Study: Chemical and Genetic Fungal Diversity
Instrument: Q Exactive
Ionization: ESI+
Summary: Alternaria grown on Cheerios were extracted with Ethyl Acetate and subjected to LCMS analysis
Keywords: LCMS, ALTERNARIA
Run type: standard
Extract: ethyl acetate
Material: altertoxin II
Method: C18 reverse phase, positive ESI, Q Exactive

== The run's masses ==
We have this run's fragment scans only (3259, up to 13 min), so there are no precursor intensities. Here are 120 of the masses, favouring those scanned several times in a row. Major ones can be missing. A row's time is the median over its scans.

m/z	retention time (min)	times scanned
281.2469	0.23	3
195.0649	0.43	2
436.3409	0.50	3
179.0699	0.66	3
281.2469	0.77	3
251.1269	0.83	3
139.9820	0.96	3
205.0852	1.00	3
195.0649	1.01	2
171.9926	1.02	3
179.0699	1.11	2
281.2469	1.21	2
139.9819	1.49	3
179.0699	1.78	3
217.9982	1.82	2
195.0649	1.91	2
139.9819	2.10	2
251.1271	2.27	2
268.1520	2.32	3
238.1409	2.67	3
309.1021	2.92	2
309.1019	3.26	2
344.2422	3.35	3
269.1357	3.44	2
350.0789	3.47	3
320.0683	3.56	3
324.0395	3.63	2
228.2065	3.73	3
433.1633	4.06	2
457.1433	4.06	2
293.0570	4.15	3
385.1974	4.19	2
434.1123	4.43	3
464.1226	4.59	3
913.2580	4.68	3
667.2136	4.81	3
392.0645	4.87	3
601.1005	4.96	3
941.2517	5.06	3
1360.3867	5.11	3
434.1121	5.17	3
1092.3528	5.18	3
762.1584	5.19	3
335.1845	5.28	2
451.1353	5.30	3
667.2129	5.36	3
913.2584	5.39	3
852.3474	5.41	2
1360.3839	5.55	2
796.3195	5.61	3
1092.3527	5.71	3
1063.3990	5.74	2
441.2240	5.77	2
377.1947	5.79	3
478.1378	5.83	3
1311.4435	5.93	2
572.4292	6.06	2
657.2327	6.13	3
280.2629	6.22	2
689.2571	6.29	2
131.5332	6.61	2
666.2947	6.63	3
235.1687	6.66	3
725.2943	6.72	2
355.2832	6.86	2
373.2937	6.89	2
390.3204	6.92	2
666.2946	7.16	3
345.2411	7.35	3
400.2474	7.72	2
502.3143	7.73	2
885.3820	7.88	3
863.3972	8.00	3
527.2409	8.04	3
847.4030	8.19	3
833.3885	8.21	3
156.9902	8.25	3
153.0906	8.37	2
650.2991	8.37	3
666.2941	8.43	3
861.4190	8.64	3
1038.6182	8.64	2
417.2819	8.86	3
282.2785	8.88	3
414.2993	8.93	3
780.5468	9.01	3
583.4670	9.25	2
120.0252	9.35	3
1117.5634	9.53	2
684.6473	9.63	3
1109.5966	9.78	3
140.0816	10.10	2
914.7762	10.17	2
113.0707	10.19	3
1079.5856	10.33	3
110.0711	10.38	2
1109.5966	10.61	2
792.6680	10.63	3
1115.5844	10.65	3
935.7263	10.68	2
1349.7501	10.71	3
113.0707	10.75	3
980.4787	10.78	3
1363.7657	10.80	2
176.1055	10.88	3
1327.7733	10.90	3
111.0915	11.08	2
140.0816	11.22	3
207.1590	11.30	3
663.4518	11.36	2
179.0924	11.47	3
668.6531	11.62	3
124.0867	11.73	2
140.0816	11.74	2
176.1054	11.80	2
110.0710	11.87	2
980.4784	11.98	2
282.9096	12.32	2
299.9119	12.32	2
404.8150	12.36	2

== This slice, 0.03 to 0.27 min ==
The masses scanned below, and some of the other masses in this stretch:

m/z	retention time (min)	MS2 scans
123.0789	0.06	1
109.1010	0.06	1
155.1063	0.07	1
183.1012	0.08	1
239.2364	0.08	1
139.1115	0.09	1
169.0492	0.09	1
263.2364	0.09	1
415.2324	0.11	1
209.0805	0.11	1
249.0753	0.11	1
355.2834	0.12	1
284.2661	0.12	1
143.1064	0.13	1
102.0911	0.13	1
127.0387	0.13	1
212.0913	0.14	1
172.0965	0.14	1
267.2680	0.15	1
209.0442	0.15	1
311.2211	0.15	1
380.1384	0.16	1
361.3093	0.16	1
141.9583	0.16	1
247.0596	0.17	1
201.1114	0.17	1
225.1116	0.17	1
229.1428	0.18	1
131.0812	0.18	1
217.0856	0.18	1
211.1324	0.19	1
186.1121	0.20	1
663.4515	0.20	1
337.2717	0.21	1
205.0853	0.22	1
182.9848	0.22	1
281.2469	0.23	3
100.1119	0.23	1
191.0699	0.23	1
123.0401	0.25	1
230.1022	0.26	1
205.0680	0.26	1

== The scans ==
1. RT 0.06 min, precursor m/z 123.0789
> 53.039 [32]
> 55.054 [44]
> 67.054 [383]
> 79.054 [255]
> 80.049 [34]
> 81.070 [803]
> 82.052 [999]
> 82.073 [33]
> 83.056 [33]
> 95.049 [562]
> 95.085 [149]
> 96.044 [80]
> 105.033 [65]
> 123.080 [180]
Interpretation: Ion formula C8H11O+; adduct and structure open. Estimated probability 0.92.
Assigned peaks:
  55.054 C4H7+ loss of C4H4O
  67.054 C5H7+ loss of C3H4O
  79.054 C6H7+ loss of C2H4O
  81.070 C6H9+ loss of C2H2O
  95.049 C6H7O+ loss of C2H4
  95.085 C7H11+ loss of CO
  123.080 C8H11O+ (precursor)

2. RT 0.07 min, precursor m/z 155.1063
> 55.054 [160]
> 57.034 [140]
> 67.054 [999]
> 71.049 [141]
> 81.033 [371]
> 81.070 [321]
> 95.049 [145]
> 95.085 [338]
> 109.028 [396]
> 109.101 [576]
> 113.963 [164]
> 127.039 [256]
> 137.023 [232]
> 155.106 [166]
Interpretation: Ion C9H15O2+, likely [M+H]+ of C9H14O2; structure open. Estimated probability 0.76.
Assigned peaks:
  55.054 C4H7+ loss of C5H8O2
  57.034 C3H5O+ loss of C6H10O
  67.054 C5H7+ loss of C4H8O2
  71.049 C4H7O+ loss of C5H8O
  81.033 C5H5O+ loss of C4H10O
  81.070 C6H9+ loss of C3H6O2
  95.049 C6H7O+ loss of C3H8O
  95.085 C7H11+ loss of C2H4O2
  109.101 C8H13+ loss of CH2O2
  155.106 C9H15O2+ (precursor)

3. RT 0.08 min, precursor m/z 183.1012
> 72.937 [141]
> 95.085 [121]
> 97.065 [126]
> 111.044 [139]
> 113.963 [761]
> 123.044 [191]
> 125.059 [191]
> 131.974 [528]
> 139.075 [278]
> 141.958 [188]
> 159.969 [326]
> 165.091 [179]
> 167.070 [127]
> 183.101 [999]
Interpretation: Ion C10H15O3+, likely [M+H]+ of C10H14O3; structure open.

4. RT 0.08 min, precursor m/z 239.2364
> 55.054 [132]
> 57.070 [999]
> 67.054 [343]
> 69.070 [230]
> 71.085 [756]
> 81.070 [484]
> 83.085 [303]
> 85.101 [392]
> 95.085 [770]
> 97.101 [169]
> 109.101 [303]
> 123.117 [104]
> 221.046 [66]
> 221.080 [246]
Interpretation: Ion formula C16H31O+; adduct and structure open. Estimated probability 1.00. Class: Fatty Acyls.
Assigned peaks:
  55.054 C4H7+ loss of C12H24O
  57.070 C4H9+ loss of C12H22O
  67.054 C5H7+ loss of C11H24O
  69.070 C5H9+ loss of C11H22O
  71.085 C5H11+ loss of C11H20O
  81.070 C6H9+ loss of C10H22O
  83.085 C6H11+ loss of C10H20O
  85.101 C6H13+ loss of C10H18O
  95.085 C7H11+ loss of C9H20O
  97.101 C7H13+ loss of C9H18O
  109.101 C8H13+ loss of C8H18O
  123.117 C9H15+ loss of C7H16O

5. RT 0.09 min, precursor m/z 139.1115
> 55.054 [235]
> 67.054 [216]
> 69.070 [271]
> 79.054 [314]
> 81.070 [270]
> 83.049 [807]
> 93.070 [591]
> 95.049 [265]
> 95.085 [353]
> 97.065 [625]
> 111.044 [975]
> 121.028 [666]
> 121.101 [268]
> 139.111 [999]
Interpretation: Ion formula C9H15O+; adduct and structure open. Estimated probability 1.00.
Possible structures for C9H14O [M+H]+ (probability):
  0.25 2,4-Nonadienal, CCCCC=CC=CC=O
  0.75 other
Assigned peaks:
  55.054 C4H7+ loss of C5H8O
  67.054 C5H7+ loss of C4H8O
  69.070 C5H9+ loss of C4H6O
  79.054 C6H7+ loss of C3H8O
  81.070 C6H9+ loss of C3H6O
  83.049 C5H7O+ loss of C4H8
  93.070 C7H9+ loss of C2H6O
  95.049 C6H7O+ loss of C3H8
  95.085 C7H11+ loss of C2H4O
  97.065 C6H9O+ loss of C3H6
  121.101 C9H13+ loss of H2O
  139.111 C9H15O+ (precursor)

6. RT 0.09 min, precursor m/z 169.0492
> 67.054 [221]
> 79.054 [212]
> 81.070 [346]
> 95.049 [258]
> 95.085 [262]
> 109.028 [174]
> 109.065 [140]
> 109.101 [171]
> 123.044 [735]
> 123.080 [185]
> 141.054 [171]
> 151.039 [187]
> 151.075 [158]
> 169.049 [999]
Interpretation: Ion C8H9O4+, likely [M+H]+ of C8H8O4; structure open. Estimated probability 0.79.
Possible structures for C8H8O4 [M+H]+ (probability):
  0.09 Norcantharidin, O=C1OC(=O)C2C3CCC(O3)C12
  0.04 5,7,9-trioxatricyclo[6.3.0.02,6]undec-10-en-4-one, O=C1CC2C(O1)OC1OC=CC12
  0.87 other
Assigned peaks:
  67.054 C5H7+ loss of C3H2O4
  79.054 C6H7+ loss of C2H2O4
  81.070 C6H9+ loss of C2O4
  95.049 C6H7O+ loss of C2H2O3
  109.028 C6H5O2+ loss of C2H4O2
  123.044 C7H7O2+ loss of CH2O2
  141.054 C7H9O3+ loss of CO
  151.039 C8H7O3+ loss of H2O
  169.049 C8H9O4+ (precursor)

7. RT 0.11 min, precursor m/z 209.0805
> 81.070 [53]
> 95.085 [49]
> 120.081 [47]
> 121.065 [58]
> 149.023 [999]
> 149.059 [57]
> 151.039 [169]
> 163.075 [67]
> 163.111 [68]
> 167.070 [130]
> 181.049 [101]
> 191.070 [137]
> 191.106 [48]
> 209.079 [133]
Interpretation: Ion formula C11H13O4+; adduct and structure open. A better scan would help confirm this. Estimated probability 0.98.
Assigned peaks:
  81.070 C6H9+ loss of C5H4O4
  95.085 C7H11+ loss of C4H2O4
  121.065 C8H9O+ loss of C3H4O3
  149.023 C8H5O3+ loss of C3H8O
  149.059 C9H9O2+ loss of C2H4O2
  151.039 C8H7O3+ loss of C3H6O
  163.075 C10H11O2+ loss of CH2O2
  167.070 C9H11O3+ loss of C2H2O
  181.049 C9H9O4+ loss of C2H4
  191.070 C11H11O3+ loss of H2O
  209.079 C11H13O4+ (precursor)

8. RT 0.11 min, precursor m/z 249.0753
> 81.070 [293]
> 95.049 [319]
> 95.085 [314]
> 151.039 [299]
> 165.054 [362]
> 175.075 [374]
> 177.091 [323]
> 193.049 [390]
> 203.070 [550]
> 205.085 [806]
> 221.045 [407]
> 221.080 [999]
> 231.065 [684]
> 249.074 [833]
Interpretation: Ion formula C13H13O5+; adduct and structure open. Estimated probability 0.98.
Assigned peaks:
  81.070 C6H9+ loss of C7H4O5
  95.049 C6H7O+ loss of C7H6O4
  151.039 C8H7O3+ loss of C5H6O2
  165.054 C9H9O3+ loss of C4H4O2
  175.075 C11H11O2+ loss of C2H2O3
  177.091 C11H13O2+ loss of C2O3
  193.049 C10H9O4+ loss of C3H4O
  203.070 C12H11O3+ loss of CH2O2
  205.085 C12H13O3+ loss of CO2
  221.080 C12H13O4+ loss of CO
  231.065 C13H11O4+ loss of H2O
  249.074 C13H13O5+ (precursor)

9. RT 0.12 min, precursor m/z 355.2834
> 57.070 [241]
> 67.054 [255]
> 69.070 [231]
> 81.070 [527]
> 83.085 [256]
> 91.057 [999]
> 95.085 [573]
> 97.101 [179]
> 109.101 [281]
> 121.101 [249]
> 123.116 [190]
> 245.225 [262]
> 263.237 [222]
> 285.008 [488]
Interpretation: Ion formula C21H39O4+; adduct and structure open. Estimated probability 1.00. Class: Glycerolipids.
Assigned peaks:
  57.070 C4H9+
  67.054 C5H7+
  69.070 C5H9+
  81.070 C6H9+
  83.085 C6H11+
  95.085 C7H11+
  97.101 C7H13+
  109.101 C8H13+
  121.101 C9H13+
  123.116 C9H15+
  245.225 C18H29+
  263.237 C18H31O+ loss of C3H8O3

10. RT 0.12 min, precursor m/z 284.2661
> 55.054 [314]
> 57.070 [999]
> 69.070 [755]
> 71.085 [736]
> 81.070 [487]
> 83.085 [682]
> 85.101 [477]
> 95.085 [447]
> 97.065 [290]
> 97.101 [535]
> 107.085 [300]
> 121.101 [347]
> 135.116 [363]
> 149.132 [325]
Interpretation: Small ions: 83.085 C6H11+, 81.070 C6H9+, 71.085 C5H11+, 69.070 C5H9+, 57.070 C4H9+, 55.054 C4H7+.

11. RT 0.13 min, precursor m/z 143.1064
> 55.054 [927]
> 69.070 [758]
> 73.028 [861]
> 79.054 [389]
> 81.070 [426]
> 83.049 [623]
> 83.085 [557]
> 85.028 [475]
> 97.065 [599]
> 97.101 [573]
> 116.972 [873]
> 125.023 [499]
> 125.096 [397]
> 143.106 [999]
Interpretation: Neutral losses: H2O to 125.096, CH2O2 to 97.101, C2H6O to 97.065, C2H4O2 to 83.085. Small ions: 125.096 C8H13O+, 97.101 C7H13+, 97.065 C6H9O+, 85.028 C4H5O2+, 83.085 C6H11+, 83.049 C5H7O+, 81.070 C6H9+, 73.028 C3H5O2+, 69.070 C5H9+, 55.054 C4H7+.

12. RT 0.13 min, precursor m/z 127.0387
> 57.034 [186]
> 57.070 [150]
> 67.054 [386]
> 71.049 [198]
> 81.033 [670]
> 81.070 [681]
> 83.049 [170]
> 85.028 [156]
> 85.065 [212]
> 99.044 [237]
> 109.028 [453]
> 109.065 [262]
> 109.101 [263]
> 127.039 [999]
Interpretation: Ion formula C6H7O3+; adduct and structure open. Estimated probability 1.00.
Assigned peaks:
  57.034 C3H5O+ loss of C3H2O2
  71.049 C4H7O+ loss of C2O2
  81.033 C5H5O+ loss of CH2O2
  83.049 C5H7O+ loss of CO2
  85.028 C4H5O2+ loss of C2H2O
  99.044 C5H7O2+ loss of CO
  109.028 C6H5O2+ loss of H2O
  127.039 C6H7O3+ (precursor)

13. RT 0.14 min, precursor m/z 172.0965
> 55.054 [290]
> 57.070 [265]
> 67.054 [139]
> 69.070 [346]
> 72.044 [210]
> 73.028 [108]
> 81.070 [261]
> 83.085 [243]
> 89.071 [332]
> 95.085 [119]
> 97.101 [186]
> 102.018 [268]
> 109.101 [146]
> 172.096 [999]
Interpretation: Ion C8H14NO3+, likely [M+H]+ of C8H13NO3; structure open. Estimated probability 0.83.
Assigned peaks:
  55.054 C4H7+ loss of C4H7NO3
  57.070 C4H9+ loss of C4H5NO3
  67.054 C5H7+ loss of C3H7NO3
  69.070 C5H9+ loss of C3H5NO3
  72.044 C3H6NO+ loss of C5H8O2
  73.028 C3H5O2+ loss of C5H9NO
  81.070 C6H9+ loss of C2H5NO3
  83.085 C6H11+ loss of C2H3NO3
  95.085 C7H11+ loss of CH3NO3
  97.101 C7H13+ loss of CHNO3
  102.018 C3H4NO3+ loss of C5H10
  172.096 C8H14NO3+ (precursor)

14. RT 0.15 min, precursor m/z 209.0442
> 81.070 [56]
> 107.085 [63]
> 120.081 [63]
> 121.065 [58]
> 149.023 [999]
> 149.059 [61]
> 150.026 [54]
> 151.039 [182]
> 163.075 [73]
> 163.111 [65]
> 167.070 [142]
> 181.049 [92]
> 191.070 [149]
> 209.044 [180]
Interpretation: Ion formula probably C10H9O5+. Estimated probability 0.59.
Possible structures for C10H8O5 [M+H]+ (probability):
  0.20 methyl 2-(1,3-benzodioxol-5-yl)-2-oxoacetate, COC(=O)C(=O)c1ccc2c(c1)OCO2
  0.80 other
Assigned peaks:
  121.065 C8H9O+ loss of C2O4
  149.023 C8H5O3+ loss of C2H4O2
  151.039 C8H7O3+ loss of C2H2O2
  181.049 C9H9O4+ loss of CO
  209.044 C10H9O5+ (precursor)

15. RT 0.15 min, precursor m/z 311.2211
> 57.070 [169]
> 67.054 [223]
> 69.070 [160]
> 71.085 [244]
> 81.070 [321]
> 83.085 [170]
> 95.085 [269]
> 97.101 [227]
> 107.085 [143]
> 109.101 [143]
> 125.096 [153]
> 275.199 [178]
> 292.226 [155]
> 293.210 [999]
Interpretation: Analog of FA 18:2;O; mass difference +13.9793, +O -H2. Ion C18H31O4+, neutral C18H30O4. Likely change: CH2 oxidized to a carbonyl. The scaffold is a hypothesis.
Assigned peaks:
  57.070 C4H9+
  67.054 C5H7+
  69.070 C5H9+
  71.085 C5H11+
  81.070 C6H9+
  83.085 C6H11+
  95.085 C7H11+
  97.101 C7H13+
  107.085 C8H11+
  109.101 C8H13+
  125.096 C8H13O+ loss of C10H18O3
  275.199 C18H27O2+ loss of 2 H2O
  293.210 C18H29O3+ loss of H2O

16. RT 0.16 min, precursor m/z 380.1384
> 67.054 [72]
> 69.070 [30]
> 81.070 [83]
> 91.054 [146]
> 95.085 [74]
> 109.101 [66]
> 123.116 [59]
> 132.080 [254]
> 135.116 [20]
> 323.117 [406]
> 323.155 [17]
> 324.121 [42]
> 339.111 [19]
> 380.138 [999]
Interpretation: [M+H]+ of C24H17N3O2, probably Benzomalvin B, CN1C(=O)c2ccccc2-n2c(nc3ccccc3c2=O)C1=Cc1ccccc1. Estimated probability 0.83. Class: Pyrimidodiazepines.
Possible structures for C24H17N3O2 [M+H]+ (probability):
  0.83 Benzomalvin B, CN1C(=O)c2ccccc2-n2c(nc3ccccc3c2=O)C1=Cc1ccccc1
  0.17 other
Assigned peaks:
  67.054 C5H7+
  81.070 C6H9+
  91.054 C7H7+ benzyl/tropylium
  132.080 C9H10N+
  323.117 C22H15N2O+ loss of C2H3NO
  339.111 C22H15N2O2+ loss of C2H3N
  380.138 C24H18N3O2+ (precursor)

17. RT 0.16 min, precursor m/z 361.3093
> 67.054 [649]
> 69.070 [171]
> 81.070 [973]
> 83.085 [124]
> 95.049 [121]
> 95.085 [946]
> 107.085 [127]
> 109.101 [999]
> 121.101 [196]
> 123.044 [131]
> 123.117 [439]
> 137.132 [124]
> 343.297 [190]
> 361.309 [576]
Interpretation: Ion formula C24H41O2+; adduct and structure open. Estimated probability 1.00.
Assigned peaks:
  67.054 C5H7+
  69.070 C5H9+
  81.070 C6H9+
  83.085 C6H11+
  95.049 C6H7O+
  95.085 C7H11+
  107.085 C8H11+
  109.101 C8H13+
  121.101 C9H13+
  123.044 C7H7O2+
  123.117 C9H15+
  137.132 C10H17+
  343.297 C24H39O+ loss of H2O
  361.309 C24H41O2+ (precursor)

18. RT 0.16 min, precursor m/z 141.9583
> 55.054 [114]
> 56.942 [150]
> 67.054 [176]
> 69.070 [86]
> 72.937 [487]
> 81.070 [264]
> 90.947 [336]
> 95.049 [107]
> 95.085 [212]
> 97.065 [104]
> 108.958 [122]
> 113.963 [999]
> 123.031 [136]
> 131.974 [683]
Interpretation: Reads as inorganic or metal-containing ion. Estimated probability 0.80.

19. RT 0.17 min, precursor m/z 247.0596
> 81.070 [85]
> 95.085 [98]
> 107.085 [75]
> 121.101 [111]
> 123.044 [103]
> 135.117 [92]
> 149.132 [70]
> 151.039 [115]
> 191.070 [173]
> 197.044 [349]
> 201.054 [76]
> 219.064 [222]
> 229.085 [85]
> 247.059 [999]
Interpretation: Ion formula C13H11O5+; adduct and structure open. Estimated probability 0.97.
Assigned peaks:
  123.044 C7H7O2+ loss of C6H4O3
  151.039 C8H7O3+ loss of C5H4O2
  191.070 C11H11O3+ loss of C2O2
  197.044 C9H9O5+ loss of C4H2
  201.054 C12H9O3+ loss of CH2O2
  219.064 C12H11O4+ loss of CO
  247.059 C13H11O5+ (precursor)

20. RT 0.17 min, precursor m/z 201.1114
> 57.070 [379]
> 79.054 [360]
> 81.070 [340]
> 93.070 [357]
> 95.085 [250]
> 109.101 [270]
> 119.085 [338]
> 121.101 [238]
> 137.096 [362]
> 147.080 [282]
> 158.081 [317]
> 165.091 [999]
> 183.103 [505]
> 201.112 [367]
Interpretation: Ion C10H17O4+, likely [M+H]+ of C10H16O4; structure open. Estimated probability 0.86.
Assigned peaks:
  57.070 C4H9+ loss of C6H8O4
  79.054 C6H7+ loss of C4H10O4
  81.070 C6H9+ loss of C4H8O4
  93.070 C7H9+ loss of C3H8O4
  95.085 C7H11+ loss of C3H6O4
  109.101 C8H13+ loss of C2H4O4
  119.085 C9H11+
  121.101 C9H13+ loss of CH4O4
  137.096 C9H13O+ loss of CH2O2 + H2O
  147.080 C10H11O+ loss of 3 H2O
  165.091 C10H13O2+ loss of 2 H2O
  201.112 C10H17O4+ (precursor)

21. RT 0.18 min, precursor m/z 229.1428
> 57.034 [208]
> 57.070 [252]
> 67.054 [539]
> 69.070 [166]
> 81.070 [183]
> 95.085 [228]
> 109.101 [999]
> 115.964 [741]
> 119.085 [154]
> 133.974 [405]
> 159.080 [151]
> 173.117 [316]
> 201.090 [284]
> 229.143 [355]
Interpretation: Ion C12H21O4+, likely [M+H]+ of C12H20O4; structure open. Estimated probability 0.80.
Assigned peaks:
  57.034 C3H5O+ loss of C9H16O3
  57.070 C4H9+ loss of C8H12O4
  67.054 C5H7+ loss of C7H14O4
  69.070 C5H9+ loss of C7H12O4
  81.070 C6H9+ loss of C6H12O4
  95.085 C7H11+ loss of C5H10O4
  109.101 C8H13+ loss of C4H8O4
  119.085 C9H11+
  159.080 C11H11O+
  173.117 C9H17O3+ loss of C3H4O
  229.143 C12H21O4+ (precursor)

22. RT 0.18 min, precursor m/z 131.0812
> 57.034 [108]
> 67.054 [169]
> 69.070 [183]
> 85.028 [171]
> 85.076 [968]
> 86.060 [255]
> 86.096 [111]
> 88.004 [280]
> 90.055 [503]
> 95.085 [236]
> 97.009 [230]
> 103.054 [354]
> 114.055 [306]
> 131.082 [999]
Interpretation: Ion formula C5H11N2O2+; adduct and structure open. Estimated probability 1.00.
Assigned peaks:
  57.034 C3H5O+ loss of C2H6N2O
  85.028 C4H5O2+ loss of CH6N2
  85.076 C4H9N2+ loss of CH2O2
  86.060 C4H8NO+ loss of CH3NO
  90.055 C3H8NO2+ loss of C2H3N
  114.055 C5H8NO2+ loss of NH3
  131.082 C5H11N2O2+ (precursor)

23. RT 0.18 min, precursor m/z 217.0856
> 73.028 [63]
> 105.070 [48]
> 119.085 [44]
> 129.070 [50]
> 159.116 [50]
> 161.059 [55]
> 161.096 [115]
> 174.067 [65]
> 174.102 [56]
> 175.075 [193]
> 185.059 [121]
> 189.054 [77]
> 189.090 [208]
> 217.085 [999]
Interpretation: Ion formula C13H13O3+; adduct and structure open. Estimated probability 1.00.
Assigned peaks:
  73.028 C3H5O2+ loss of C10H8O
  105.070 C8H9+ loss of C5H4O3
  119.085 C9H11+ loss of C4H2O3
  129.070 C10H9+ loss of C3H4O3
  161.059 C10H9O2+ loss of C3H4O
  161.096 C11H13O+ loss of C2O2
  174.067 C11H10O2+•
  175.075 C11H11O2+ loss of C2H2O
  185.059 C12H9O2+ loss of CH4O
  189.054 C11H9O3+ loss of C2H4
  189.090 C12H13O2+ loss of CO
  217.085 C13H13O3+ (precursor)

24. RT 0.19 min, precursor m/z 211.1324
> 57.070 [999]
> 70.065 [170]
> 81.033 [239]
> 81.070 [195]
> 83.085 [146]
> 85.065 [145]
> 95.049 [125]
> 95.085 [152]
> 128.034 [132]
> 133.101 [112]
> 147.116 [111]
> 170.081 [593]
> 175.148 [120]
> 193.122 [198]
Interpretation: Neutral losses: H2O to 193.122, CH2O2 + H2O to 147.116. Small ions: 147.116 C11H15+, 133.101 C10H13+, 95.085 C7H11+, 95.049 C6H7O+, 85.065 C5H9O+, 83.085 C6H11+, 81.070 C6H9+, 81.033 C5H5O+, 57.070 C4H9+.

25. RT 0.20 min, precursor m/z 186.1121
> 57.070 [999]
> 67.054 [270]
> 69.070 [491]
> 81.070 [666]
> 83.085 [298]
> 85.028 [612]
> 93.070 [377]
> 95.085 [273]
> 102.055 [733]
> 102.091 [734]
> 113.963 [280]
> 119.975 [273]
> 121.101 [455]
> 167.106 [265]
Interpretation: Ion formula probably C9H16NO3+. Estimated probability 0.59.
Assigned peaks:
  57.070 C4H9+ loss of C5H7NO3
  67.054 C5H7+ loss of C4H9NO3
  69.070 C5H9+ loss of C4H7NO3
  81.070 C6H9+ loss of C3H7NO3
  83.085 C6H11+ loss of C3H5NO3
  85.028 C4H5O2+ loss of C5H11NO
  93.070 C7H9+ loss of C2H7NO3
  95.085 C7H11+ loss of C2H5NO3
  102.055 C4H8NO2+ loss of C5H8O
  102.091 C5H12NO+ loss of C4H4O2

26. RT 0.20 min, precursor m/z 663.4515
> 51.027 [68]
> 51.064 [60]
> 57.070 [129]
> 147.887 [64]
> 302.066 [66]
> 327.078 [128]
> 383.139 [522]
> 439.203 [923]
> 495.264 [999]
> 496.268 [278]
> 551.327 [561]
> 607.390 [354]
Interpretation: Likely Tris(2,4-di-tert-butylphenyl)phosphate, CC(C)(C)c1ccc(OP(=O)(Oc2ccc(C(C)(C)C)cc2C(C)(C)C)Oc2ccc(C(C)(C)C)cc2C(C)(C)C)c(C(C)(C)C)c1 or a close isomer (C42H63O4P, [M+H]+). Estimated probability 0.73.
Possible structures for C42H63O4P [M+H]+ (probability):
  0.40 Tris(2,4-di-tert-butylphenyl)phosphate, CC(C)(C)c1ccc(OP(=O)(Oc2ccc(C(C)(C)C)cc2C(C)(C)C)Oc2ccc(C(C)(C)C)cc2C(C)(C)C)c(C(C)(C)C)c1
  0.60 other
Assigned peaks:
  57.070 C4H9+
  327.078 C18H16O4P+
  383.139 C22H24O4P+
  439.203 C26H32O4P+
  495.264 C30H40O4P+ loss of C12H24
  551.327 C34H48O4P+ loss of C8H16
  607.390 C38H56O4P+ loss of C4H8

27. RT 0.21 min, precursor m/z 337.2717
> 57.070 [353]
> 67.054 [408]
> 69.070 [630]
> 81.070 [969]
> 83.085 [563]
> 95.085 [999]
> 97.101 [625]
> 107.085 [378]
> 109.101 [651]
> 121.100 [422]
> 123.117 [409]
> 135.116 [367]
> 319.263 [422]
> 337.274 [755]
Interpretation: A weak lead: MG 18:2, C21H38O4, [M+H-H2O]+. A better scan would help confirm this. Estimated probability 0.57.
Assigned peaks:
  57.070 C4H9+
  67.054 C5H7+
  69.070 C5H9+
  81.070 C6H9+
  83.085 C6H11+
  95.085 C7H11+
  97.101 C7H13+
  107.085 C8H11+
  109.101 C8H13+
  121.100 C9H13+
  123.117 C9H15+
  135.116 C10H15+
  319.263 C21H35O2+ loss of H2O
  337.274 C21H37O3+ (precursor)

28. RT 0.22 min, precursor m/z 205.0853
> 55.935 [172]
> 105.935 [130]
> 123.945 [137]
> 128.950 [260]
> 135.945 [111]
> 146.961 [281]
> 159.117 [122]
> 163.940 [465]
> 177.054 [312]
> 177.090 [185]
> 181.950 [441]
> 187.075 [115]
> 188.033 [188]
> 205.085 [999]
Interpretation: Ion formula C12H13O3+; adduct and structure open. A better scan would help confirm this.

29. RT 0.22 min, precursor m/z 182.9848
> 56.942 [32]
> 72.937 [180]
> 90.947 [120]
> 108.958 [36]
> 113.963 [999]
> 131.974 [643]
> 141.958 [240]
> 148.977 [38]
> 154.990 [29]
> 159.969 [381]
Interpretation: Reads as inorganic or metal-containing ion. Estimated probability 0.80.

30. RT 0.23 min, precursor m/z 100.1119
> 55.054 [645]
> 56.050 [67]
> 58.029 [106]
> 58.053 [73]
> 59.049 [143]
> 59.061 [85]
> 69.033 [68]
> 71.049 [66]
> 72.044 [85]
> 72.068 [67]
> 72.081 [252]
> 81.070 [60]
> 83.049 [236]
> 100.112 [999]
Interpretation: Ion C6H14N+, likely [M+H]+ of C6H13N; structure open. Estimated probability 0.96.
Assigned peaks:
  55.054 C4H7+ loss of C2H7N
  56.050 C3H6N+ loss of C3H8
  72.081 C4H10N+ loss of C2H4
  100.112 C6H14N+ (precursor)

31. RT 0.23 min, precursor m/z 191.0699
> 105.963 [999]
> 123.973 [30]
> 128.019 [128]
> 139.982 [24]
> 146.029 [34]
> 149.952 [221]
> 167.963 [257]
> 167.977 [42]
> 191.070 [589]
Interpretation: Ion formula probably C11H11O3+. A better scan would help confirm this. Much of the strong signal is not assigned to this ion.

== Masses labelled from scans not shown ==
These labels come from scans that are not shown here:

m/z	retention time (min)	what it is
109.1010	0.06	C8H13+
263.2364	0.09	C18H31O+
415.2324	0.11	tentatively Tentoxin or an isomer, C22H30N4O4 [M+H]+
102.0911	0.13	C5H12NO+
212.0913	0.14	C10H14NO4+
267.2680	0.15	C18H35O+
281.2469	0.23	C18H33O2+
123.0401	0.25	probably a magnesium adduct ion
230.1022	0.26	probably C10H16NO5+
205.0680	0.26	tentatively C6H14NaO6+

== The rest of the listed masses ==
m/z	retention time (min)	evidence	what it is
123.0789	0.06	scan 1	C8H11O+
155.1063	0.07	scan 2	probably C9H14O2 [M+H]+
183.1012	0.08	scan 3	probably C10H14O3 [M+H]+
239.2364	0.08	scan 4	C16H31O+
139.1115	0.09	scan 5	C9H15O+
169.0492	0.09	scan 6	probably C8H8O4 [M+H]+
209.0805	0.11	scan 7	probably C11H13O4+
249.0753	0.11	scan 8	C13H13O5+
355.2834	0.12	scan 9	C21H39O4+
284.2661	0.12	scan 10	unknown
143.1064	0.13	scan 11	unknown
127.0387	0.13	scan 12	C6H7O3+
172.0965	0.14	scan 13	probably C8H13NO3 [M+H]+
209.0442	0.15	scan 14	tentatively C10H9O5+
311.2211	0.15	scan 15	C18H31O4+
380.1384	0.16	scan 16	likely Benzomalvin B, C24H17N3O2 [M+H]+
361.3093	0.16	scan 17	C24H41O2+
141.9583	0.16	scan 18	probably an inorganic or metal-containing ion
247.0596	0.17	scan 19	C13H11O5+
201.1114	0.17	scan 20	probably C10H16O4 [M+H]+
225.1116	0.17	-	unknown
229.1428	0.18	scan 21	probably C12H20O4 [M+H]+
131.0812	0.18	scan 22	C5H11N2O2+
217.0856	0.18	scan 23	C13H13O3+
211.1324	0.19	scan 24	unknown
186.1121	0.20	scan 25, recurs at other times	tentatively C9H16NO3+ (perhaps background, or a peak's tail)
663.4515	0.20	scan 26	likely Tris(2,4-di-tert-butylphenyl)phosphate or an isomer, C42H63O4P [M+H]+, usually a lab contaminant
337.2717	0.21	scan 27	tentatively MG 18:2, C21H38O4 [M+H-H2O]+
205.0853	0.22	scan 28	probably C12H13O3+
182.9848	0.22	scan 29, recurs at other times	probably an inorganic or metal-containing ion (perhaps background, or a peak's tail)
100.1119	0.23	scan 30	probably C6H13N [M+H]+
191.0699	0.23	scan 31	tentatively C11H11O3+ (the spectrum may be mixed)